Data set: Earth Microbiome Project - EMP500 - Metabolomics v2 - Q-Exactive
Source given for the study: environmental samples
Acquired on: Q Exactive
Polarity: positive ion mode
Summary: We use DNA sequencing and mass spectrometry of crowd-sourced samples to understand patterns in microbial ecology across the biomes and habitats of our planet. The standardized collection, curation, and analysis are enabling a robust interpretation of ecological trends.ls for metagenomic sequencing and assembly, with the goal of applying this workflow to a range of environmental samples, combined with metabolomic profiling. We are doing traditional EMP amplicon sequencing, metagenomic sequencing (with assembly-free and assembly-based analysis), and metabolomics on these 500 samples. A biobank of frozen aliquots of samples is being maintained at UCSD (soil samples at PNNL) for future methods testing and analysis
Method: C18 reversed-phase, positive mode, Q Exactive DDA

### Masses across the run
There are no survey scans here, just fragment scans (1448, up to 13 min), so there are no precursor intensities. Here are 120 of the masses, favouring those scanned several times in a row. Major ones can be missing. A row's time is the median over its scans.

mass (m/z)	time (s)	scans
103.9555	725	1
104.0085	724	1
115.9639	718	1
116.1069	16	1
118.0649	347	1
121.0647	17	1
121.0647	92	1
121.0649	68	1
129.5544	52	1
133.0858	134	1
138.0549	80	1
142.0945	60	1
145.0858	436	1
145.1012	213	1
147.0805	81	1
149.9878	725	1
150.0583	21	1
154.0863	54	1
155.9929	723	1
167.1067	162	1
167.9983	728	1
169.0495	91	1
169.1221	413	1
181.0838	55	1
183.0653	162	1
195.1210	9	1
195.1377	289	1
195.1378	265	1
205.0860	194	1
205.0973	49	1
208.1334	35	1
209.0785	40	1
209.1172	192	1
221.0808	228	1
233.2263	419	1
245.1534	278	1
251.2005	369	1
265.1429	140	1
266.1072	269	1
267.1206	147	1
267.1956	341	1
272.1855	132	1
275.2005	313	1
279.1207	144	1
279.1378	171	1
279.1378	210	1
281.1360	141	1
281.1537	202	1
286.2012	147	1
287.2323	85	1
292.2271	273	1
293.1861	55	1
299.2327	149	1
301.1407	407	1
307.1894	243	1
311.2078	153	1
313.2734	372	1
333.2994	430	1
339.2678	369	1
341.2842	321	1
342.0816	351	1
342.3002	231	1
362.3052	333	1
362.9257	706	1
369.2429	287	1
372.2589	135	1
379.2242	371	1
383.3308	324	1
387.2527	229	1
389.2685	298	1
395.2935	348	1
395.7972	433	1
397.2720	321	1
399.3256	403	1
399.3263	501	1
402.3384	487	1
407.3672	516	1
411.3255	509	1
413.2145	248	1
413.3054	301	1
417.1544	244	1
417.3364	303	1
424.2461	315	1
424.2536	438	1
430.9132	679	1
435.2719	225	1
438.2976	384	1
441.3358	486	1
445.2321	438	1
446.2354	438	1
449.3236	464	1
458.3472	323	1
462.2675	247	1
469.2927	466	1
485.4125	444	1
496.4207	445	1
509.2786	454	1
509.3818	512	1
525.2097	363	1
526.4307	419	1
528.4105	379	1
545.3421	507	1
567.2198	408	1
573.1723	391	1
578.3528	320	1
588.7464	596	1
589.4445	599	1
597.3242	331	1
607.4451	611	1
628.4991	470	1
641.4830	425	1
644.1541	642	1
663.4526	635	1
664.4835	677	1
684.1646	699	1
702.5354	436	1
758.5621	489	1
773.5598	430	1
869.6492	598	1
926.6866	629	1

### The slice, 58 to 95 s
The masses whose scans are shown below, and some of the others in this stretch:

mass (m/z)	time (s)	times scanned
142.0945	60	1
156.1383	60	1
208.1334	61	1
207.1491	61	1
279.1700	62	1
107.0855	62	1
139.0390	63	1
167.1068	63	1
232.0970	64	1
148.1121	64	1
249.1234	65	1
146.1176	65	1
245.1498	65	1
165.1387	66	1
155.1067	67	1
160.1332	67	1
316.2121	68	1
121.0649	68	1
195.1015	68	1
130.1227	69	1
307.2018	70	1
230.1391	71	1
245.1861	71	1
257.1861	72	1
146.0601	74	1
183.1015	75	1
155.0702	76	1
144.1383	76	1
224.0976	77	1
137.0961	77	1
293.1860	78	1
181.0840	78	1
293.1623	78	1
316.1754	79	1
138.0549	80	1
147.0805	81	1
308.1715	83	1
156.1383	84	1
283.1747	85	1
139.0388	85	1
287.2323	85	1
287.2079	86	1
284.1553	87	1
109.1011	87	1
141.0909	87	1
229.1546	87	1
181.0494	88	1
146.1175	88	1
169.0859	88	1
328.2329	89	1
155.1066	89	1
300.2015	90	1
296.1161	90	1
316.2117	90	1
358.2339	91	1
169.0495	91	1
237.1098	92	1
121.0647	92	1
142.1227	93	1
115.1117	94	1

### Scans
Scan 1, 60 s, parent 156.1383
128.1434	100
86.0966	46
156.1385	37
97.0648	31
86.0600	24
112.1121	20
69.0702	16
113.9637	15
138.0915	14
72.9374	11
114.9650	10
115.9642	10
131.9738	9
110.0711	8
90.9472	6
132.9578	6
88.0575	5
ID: The ion is C9H18NO+.
Ranked candidates for C9H19NO2 [M+H-H2O]+:
  3-methyl-2-(propylamino)pentanoic acid, CCCNC(C(=O)O)C(C)CC (0.17)
  none of these (0.83)
Peaks:
  69.0702 = C5H9+
  86.0600 = C4H8NO+
  86.0966 = C5H12N+
  97.0648 = C6H9O+
  112.1121 = C7H14N+
  128.1434 = C8H18N+
  156.1385 = C9H18NO+ precursor

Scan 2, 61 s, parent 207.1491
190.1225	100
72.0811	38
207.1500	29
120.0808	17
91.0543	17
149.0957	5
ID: Ion C12H19N2O+, likely [M+H]+ of C12H18N2O; structure open. Likely class: Benzene and substituted derivatives.
Ranked candidates for C12H18N2O [M+H]+:
  N-(4-aminobutyl)-2-phenylacetamide, NCCCCNC(=O)Cc1ccccc1 (in silico) (0.22)
  none of these (0.78)
Peaks:
  72.0811 = C4H10N+
  91.0543 = C7H7+
  120.0808 = C8H10N+
  149.0957 = C10H13O+
  190.1225 = C12H16NO+
  207.1500 = C12H19N2O+ precursor

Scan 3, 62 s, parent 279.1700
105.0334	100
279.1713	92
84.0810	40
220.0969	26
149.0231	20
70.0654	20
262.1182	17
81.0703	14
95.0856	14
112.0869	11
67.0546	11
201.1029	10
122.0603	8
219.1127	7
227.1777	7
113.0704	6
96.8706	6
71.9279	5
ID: Ion formula probably C15H23N2O3+.
Peaks:
  67.0546 = C5H7+
  70.0654 = C4H8N+
  81.0703 = C6H9+
  84.0810 = C5H10N+
  95.0856 = C7H11+
  105.0334 = C7H5O+
  113.0704 = C5H9N2O+
  122.0603 = C7H8NO+
  149.0231 = C8H5O3+
  201.1029 = C12H13N2O+
  219.1127 = C12H15N2O2+
  220.0969 = C12H14NO3+
  279.1713 = C15H23N2O3+ precursor

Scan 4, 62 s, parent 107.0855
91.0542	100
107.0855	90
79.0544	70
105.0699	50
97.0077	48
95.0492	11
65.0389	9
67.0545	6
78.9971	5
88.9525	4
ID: The ion is C8H11+.
Peaks:
  65.0389 = C5H5+
  67.0545 = C5H7+
  79.0544 = C6H7+
  91.0542 = C7H7+
  107.0855 = C8H11+ precursor

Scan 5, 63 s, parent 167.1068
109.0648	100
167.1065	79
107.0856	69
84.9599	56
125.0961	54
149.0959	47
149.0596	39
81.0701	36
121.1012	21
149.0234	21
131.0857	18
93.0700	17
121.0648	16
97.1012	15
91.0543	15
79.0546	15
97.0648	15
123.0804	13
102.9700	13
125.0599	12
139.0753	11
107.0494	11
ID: The ion is C10H15O2+.
Peaks:
  79.0546 = C6H7+
  81.0701 = C6H9+
  91.0543 = C7H7+
  93.0700 = C7H9+
  97.0648 = C6H9O+
  97.1012 = C7H13+
  107.0494 = C7H7O+
  107.0856 = C8H11+
  109.0648 = C7H9O+
  121.0648 = C8H9O+
  121.1012 = C9H13+
  123.0804 = C8H11O+
  125.0599 = C7H9O2+
  125.0961 = C8H13O+
  131.0857 = C10H11+
  139.0753 = C8H11O2+
  149.0959 = C10H13O+
  167.1065 = C10H15O2+ precursor

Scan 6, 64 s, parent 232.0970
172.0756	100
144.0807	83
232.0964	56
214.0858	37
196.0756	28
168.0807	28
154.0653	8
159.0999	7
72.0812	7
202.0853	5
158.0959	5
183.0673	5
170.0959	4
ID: The ion is C13H14NO3+.
Peaks:
  144.0807 = C10H10N+
  154.0653 = C11H8N+
  158.0959 = C11H12N+
  168.0807 = C12H10N+
  170.0959 = C12H12N+
  172.0756 = C11H10NO+
  196.0756 = C13H10NO+
  202.0853 = C12H12NO2+
  214.0858 = C13H12NO2+
  232.0964 = C13H14NO3+ precursor

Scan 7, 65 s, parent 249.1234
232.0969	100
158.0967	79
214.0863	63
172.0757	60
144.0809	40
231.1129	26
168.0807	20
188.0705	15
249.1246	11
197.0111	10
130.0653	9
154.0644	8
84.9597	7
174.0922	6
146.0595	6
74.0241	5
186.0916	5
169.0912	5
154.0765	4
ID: Ion C13H17N2O3+, likely [M+H]+ of C13H16N2O3; structure open.
Ranked candidates for C13H16N2O3 [M+H]+:
  2-amino-3-[2-(2-hydroxyethyl)-1H-indol-3-yl]propanoic acid, NC(Cc1c(CCO)[nH]c2ccccc12)C(=O)O (0.19)
  NC(CC12OCCC1Nc1ccccc12)C(=O)O (0.03)
  NC(CC12CCOC1Nc1ccccc12)C(=O)O (0.03)
  none of these (0.75)
Peaks:
  74.0241 = C2H4NO2+
  130.0653 = C9H8N+
  144.0809 = C10H10N+
  146.0595 = C9H8NO+
  154.0644 = C11H8N+
  158.0967 = C11H12N+
  168.0807 = C12H10N+
  172.0757 = C11H10NO+
  174.0922 = C11H12NO+
  186.0916 = C12H12NO+
  188.0705 = C11H10NO2+
  214.0863 = C13H12NO2+
  231.1129 = C13H15N2O2+
  232.0969 = C13H14NO3+
  249.1246 = C13H17N2O3+ precursor

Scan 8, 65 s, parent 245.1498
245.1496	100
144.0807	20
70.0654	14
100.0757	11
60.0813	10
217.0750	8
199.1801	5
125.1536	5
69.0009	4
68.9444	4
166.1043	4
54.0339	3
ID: Ion formula probably C11H21N2O4+.
Peaks:
  54.0339 = C3H4N+
  60.0813 = C3H10N+
  70.0654 = C4H8N+
  100.0757 = C5H10NO+
  144.0807 = C10H10N+
  245.1496 = C11H21N2O4+ precursor

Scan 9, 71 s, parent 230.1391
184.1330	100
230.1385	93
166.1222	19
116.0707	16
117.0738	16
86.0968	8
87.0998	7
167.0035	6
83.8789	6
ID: Ion C11H20NO4+, likely [M+H]+ of C11H19NO4; structure open.
Ranked candidates for C11H19NO4 [M+H]+:
  CC(C)CC(C(=O)O)N1CCCC1C(=O)O (0.07)
  O=C(O)CCCC(NC1CCCC1)C(=O)O (0.07)
  none of these (0.86)
Peaks:
  86.0968 = C5H12N+
  116.0707 = C5H10NO2+
  166.1222 = C10H16NO+
  184.1330 = C10H18NO2+
  230.1385 = C11H20NO4+ precursor

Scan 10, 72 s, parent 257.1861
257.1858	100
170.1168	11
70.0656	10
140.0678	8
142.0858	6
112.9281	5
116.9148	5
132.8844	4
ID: Ion formula probably C13H25N2O3+.
Peaks:
  70.0656 = C4H8N+
  142.0858 = C7H12NO2+
  170.1168 = C9H16NO2+
  257.1858 = C13H25N2O3+ precursor

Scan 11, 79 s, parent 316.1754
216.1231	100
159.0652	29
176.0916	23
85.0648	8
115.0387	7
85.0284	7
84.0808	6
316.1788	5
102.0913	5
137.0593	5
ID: Ion formula probably C15H26NO6+. Another ion of the same compound would help confirm this.
Peaks:
  84.0808 = C5H10N+
  85.0284 = C4H5O2+
  85.0648 = C5H9O+
  102.0913 = C5H12NO+
  115.0387 = C5H7O3+
  137.0593 = C8H9O2+
  159.0652 = C7H11O4+
  176.0916 = C7H14NO4+
  216.1231 = C10H18NO4+
  316.1788 = C15H26NO6+ precursor

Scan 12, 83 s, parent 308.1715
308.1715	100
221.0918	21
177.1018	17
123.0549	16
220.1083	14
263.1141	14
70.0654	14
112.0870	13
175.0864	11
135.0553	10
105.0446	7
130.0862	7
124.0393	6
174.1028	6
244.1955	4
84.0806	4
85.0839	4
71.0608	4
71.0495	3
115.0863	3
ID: Ion C14H22N5O3+, likely [M+H]+ of C14H21N5O3; structure open. Likely class: Carboxylic acids and derivatives.
Ranked candidates for C14H21N5O3 [M+H]+:
  CN(C)C(=N)NCCCC(NC(=O)c1ccccn1)C(=O)O (in silico) (0.13)
  none of these (0.87)
Peaks:
  70.0654 = C4H8N+
  71.0495 = C4H7O+
  71.0608 = C3H7N2+
  84.0806 = C5H10N+
  105.0446 = C6H5N2+
  112.0870 = C5H10N3+
  115.0863 = C5H11N2O+
  123.0549 = C6H7N2O+
  124.0393 = C6H6NO2+
  130.0862 = C6H12NO2+
  135.0553 = C7H7N2O+
  174.1028 = C10H12N3+
  175.0864 = C10H11N2O+
  177.1018 = C10H13N2O+
  220.1083 = C11H14N3O2+
  221.0918 = C11H13N2O3+
  263.1141 = C12H15N4O3+
  308.1715 = C14H22N5O3+ precursor

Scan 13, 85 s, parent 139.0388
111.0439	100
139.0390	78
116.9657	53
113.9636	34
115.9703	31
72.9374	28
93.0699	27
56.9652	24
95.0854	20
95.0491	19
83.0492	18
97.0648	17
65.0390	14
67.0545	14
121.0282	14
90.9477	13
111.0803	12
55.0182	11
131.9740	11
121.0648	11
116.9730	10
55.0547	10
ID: Ion C7H7O3+, likely [M+H]+ of C7H6O3; structure open.

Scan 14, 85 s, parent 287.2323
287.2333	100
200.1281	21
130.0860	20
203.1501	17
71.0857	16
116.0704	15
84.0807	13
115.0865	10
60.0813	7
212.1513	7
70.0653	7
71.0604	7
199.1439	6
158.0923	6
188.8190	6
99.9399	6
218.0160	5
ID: Ion C15H31N2O3+, likely [M+H]+ of C15H30N2O3; structure open. This scan alone may not settle the call.
Peaks:
  60.0813 = C3H10N+
  70.0653 = C4H8N+
  71.0604 = C3H7N2+
  71.0857 = C5H11+
  84.0807 = C5H10N+
  115.0865 = C5H11N2O+
  116.0704 = C5H10NO2+
  130.0860 = C6H12NO2+
  199.1439 = C10H19N2O2+
  200.1281 = C10H18NO3+
  287.2333 = C15H31N2O3+ precursor

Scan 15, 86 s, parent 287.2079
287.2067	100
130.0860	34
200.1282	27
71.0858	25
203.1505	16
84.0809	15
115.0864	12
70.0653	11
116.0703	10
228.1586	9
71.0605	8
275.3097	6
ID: Ion C13H27N4O3+, likely [M+H]+ of C13H26N4O3; structure open. This scan alone may not settle the call.
Peaks:
  70.0653 = C4H8N+
  71.0605 = C3H7N2+
  71.0858 = C5H11+
  84.0809 = C5H10N+
  115.0864 = C5H11N2O+
  116.0703 = C5H10NO2+
  130.0860 = C6H12NO2+
  200.1282 = C10H18NO3+
  203.1505 = C8H19N4O2+
  228.1586 = C12H22NO3+
  287.2067 = C13H27N4O3+ precursor

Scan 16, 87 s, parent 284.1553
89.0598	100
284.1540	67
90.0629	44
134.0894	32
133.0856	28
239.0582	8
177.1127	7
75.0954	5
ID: Unknown.

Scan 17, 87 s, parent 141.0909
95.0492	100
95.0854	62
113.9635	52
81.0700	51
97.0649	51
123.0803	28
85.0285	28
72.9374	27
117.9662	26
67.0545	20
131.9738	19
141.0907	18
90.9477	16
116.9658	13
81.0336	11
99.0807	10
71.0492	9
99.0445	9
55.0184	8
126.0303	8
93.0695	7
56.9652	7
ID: Ion C8H13O2+, likely [M+H]+ of C8H12O2; structure open.
Peaks:
  55.0184 = C3H3O+
  67.0545 = C5H7+
  71.0492 = C4H7O+
  81.0336 = C5H5O+
  81.0700 = C6H9+
  85.0285 = C4H5O2+
  93.0695 = C7H9+
  95.0492 = C6H7O+
  95.0854 = C7H11+
  97.0649 = C6H9O+
  99.0445 = C5H7O2+
  99.0807 = C6H11O+
  123.0803 = C8H11O+
  141.0907 = C8H13O2+ precursor

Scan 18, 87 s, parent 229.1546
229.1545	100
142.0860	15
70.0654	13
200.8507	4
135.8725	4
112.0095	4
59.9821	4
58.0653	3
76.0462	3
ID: Ion C11H21N2O3+, likely [M+H]+ of C11H20N2O3; structure open.
Ranked candidates for C11H20N2O3 [M+H]+:
  CC(C)NC(=O)C1CCCN1C(=O)C(C)O (0.10)
  none of these (0.90)
Peaks:
  58.0653 = C3H8N+
  70.0654 = C4H8N+
  142.0860 = C7H12NO2+
  229.1545 = C11H21N2O3+ precursor

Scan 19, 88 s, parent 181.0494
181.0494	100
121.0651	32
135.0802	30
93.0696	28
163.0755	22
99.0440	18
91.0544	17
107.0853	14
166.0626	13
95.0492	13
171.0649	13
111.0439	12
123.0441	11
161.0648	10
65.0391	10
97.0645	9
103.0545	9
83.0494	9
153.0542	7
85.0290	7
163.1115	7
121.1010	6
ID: [M+H-H2O]+ of C9H10O5; probably Syringic acid, COc1cc(C(=O)O)cc(OC)c1O or a near isomer.
Ranked candidates for C9H10O5 [M+H-H2O]+:
  Syringic acid, COc1cc(C(=O)O)cc(OC)c1O (0.48)
  3-Hydroxy-4,5-dimethoxybenzoic acid, COc1cc(C(=O)O)cc(O)c1OC (0.04)
  none of these (0.48)
Peaks:
  65.0391 = C5H5+
  83.0494 = C5H7O+
  85.0290 = C4H5O2+
  91.0544 = C7H7+
  93.0696 = C7H9+
  95.0492 = C6H7O+
  97.0645 = C6H9O+
  99.0440 = C5H7O2+
  103.0545 = C8H7+
  111.0439 = C6H7O2+
  123.0441 = C7H7O2+
  153.0542 = C8H9O3+
  181.0494 = C9H9O4+ precursor

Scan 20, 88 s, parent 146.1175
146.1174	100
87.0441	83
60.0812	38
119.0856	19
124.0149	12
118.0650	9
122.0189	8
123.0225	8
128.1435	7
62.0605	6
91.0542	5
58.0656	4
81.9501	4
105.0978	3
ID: Ion formula probably C7H16NO2+. Another ion of the same compound would help confirm this.
Peaks:
  58.0656 = C3H8N+
  60.0812 = C3H10N+
  62.0605 = C2H8NO+
  87.0441 = C4H7O2+
  146.1174 = C7H16NO2+ precursor

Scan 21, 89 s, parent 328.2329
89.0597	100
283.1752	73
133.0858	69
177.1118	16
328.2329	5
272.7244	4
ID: [M+NH4]+ of C14H30O7; best candidate, uncertain: CCOCCOCCOCCOCCOCCOCCO.
Ranked candidates for C14H30O7 [M+NH4]+:
  CCOCCOCCOCCOCCOCCOCCO (0.63)
  none of these (0.37)
Peaks:
  89.0597 = C4H9O2+
  133.0858 = C6H13O3+
  177.1118 = C8H17O4+
  283.1752 = C12H27O7+
  328.2329 = C14H34NO7+ precursor

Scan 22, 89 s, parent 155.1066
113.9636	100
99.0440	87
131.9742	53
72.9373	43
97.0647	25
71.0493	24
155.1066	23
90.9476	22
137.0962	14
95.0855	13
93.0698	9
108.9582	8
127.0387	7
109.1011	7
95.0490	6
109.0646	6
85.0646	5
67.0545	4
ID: Ion C9H15O2+, likely [M+H]+ of C9H14O2; structure open. Much of the strong signal is not assigned to this ion.

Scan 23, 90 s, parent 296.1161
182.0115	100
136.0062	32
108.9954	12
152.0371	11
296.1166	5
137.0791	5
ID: Ion C11H22NO6S+, likely [M+H]+ of C11H21NO6S; structure open.
Ranked candidates for C11H21NO6S [M+H]+:
  CCCCCC(=O)CC(NCCS(=O)(=O)O)C(=O)O (in silico) (0.19)
  none of these (0.81)
Peaks:
  108.9954 = C2H5O3S+
  136.0062 = C3H6NO3S+
  152.0371 = C4H10NO3S+
  182.0115 = C4H8NO5S+
  296.1166 = C11H22NO6S+ precursor

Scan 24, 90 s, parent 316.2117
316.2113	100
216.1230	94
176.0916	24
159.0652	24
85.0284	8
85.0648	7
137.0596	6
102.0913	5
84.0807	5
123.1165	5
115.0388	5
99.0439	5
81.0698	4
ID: [M+H]+ of C16H29NO5; best candidate, uncertain: COC(=O)CCC(=O)OCCN1C(C)(C)CC(O)CC1(C)C.
Ranked candidates for C16H29NO5 [M+H]+:
  COC(=O)CCC(=O)OCCN1C(C)(C)CC(O)CC1(C)C (0.65)
  C=C(CC(=O)OC)OOCCN1C(C)(C)CC(O)CC1(C)C (0.06)
  COC(=O)CCC(=O)OCCN1C(C)(C)CCC(O)C1(C)C (0.03)
  none of these (0.26)
Peaks:
  81.0698 = C6H9+
  84.0807 = C5H10N+
  85.0284 = C4H5O2+
  85.0648 = C5H9O+
  99.0439 = C5H7O2+
  102.0913 = C5H12NO+
  115.0388 = C5H7O3+
  123.1165 = C9H15+
  137.0596 = C8H9O2+
  159.0652 = C7H11O4+
  176.0916 = C7H14NO4+
  216.1230 = C10H18NO4+
  316.2113 = C16H30NO5+ precursor

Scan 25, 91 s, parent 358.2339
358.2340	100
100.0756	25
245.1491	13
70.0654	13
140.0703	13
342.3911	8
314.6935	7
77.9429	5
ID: Low-mass fragments fit 140.0703 C7H10NO2+, 100.0756 C5H10NO+, 70.0654 C4H8N+. Candidate ion formulas, none certain: C17H32N3O5+, score 0.39.

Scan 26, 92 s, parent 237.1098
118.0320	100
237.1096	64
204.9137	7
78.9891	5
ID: Ion formula probably C11H18NaO4+. Another ion of the same compound would help confirm this. Much of the strong signal is not assigned to this ion.

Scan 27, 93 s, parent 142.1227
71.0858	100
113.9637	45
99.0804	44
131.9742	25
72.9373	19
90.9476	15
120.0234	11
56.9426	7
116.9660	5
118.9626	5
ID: Ion formula probably C8H16NO+. May be an in-source fragment.
Peaks:
  71.0858 = C5H11+
  99.0804 = C6H11O+

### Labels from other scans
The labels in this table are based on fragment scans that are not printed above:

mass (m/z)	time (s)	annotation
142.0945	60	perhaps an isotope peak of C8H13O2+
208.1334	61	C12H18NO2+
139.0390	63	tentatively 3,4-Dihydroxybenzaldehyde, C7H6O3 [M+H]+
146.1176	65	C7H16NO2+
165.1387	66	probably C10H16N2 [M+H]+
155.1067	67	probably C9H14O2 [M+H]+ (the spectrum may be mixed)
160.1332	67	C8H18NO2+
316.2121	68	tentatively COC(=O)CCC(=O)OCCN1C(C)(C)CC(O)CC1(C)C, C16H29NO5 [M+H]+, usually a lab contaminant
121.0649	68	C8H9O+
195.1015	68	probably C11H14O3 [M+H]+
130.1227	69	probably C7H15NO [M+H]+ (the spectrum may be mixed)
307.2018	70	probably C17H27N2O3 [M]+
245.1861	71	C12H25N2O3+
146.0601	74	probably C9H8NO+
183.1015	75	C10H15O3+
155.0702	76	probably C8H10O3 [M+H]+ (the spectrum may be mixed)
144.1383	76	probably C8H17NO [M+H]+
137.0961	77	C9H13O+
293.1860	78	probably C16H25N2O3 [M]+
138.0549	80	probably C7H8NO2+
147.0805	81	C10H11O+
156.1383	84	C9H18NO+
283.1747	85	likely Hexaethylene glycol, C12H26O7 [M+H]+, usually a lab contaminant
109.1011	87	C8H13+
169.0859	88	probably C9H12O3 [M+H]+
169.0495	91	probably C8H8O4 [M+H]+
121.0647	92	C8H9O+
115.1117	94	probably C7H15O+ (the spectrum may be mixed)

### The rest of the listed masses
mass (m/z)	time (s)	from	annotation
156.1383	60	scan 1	C9H18NO+
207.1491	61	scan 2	probably C12H18N2O [M+H]+
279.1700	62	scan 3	tentatively C15H23N2O3+
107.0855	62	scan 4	C8H11+
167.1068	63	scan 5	C10H15O2+
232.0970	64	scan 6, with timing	probably [M+H-NH3]+ of the molecule that gives 249.1234 (C13H16N2O3)
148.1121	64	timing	probably [M+H-NH3]+ of the molecule that gives 165.1387 (C10H16N2)
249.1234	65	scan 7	probably C13H16N2O3 [M+H]+
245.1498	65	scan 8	tentatively C11H21N2O4+
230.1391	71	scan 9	probably C11H19NO4 [M+H]+
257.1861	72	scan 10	tentatively C13H25N2O3+
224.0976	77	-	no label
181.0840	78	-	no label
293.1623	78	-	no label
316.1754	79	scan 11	tentatively C15H26NO6+
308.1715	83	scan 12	probably C14H21N5O3 [M+H]+
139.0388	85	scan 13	probably C7H6O3 [M+H]+
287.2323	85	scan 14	probably C15H30N2O3 [M+H]+
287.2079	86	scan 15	probably C13H26N4O3 [M+H]+
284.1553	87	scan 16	no label
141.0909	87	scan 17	probably C8H12O2 [M+H]+
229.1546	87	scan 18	probably C11H20N2O3 [M+H]+
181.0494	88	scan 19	likely Syringic acid or an isomer, C9H10O5 [M+H-H2O]+
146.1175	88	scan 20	tentatively C7H16NO2+
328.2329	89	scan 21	tentatively CCOCCOCCOCCOCCOCCOCCO, C14H30O7 [M+NH4]+, usually a lab contaminant
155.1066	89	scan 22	probably C9H14O2 [M+H]+ (the spectrum may be mixed)
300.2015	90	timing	probably [M+NH4]+ of the molecule that gives 283.1747 (likely Hexaethylene glycol), usually a lab contaminant
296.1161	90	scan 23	probably C11H21NO6S [M+H]+
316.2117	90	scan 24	tentatively COC(=O)CCC(=O)OCCN1C(C)(C)CC(O)CC1(C)C, C16H29NO5 [M+H]+, usually a lab contaminant
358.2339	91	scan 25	no label
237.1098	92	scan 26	tentatively C11H18NaO4+ (the spectrum may be mixed)
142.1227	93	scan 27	tentatively C8H16NO+

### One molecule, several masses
- At 65 s, 2 masses probably come from one molecule, C13H16N2O3: 249.1234 [M+H]+ and 232.0970 [M+H-NH3]+.
- At 66 s, 2 masses probably come from one molecule, C10H16N2: 165.1387 [M+H]+ and 148.1121 [M+H-NH3]+.
- At 85 s, 2 masses probably come from one molecule, likely Hexaethylene glycol (C12H26O7), usually a lab contaminant: 283.1747 [M+H]+ and 300.2015 [M+NH4]+.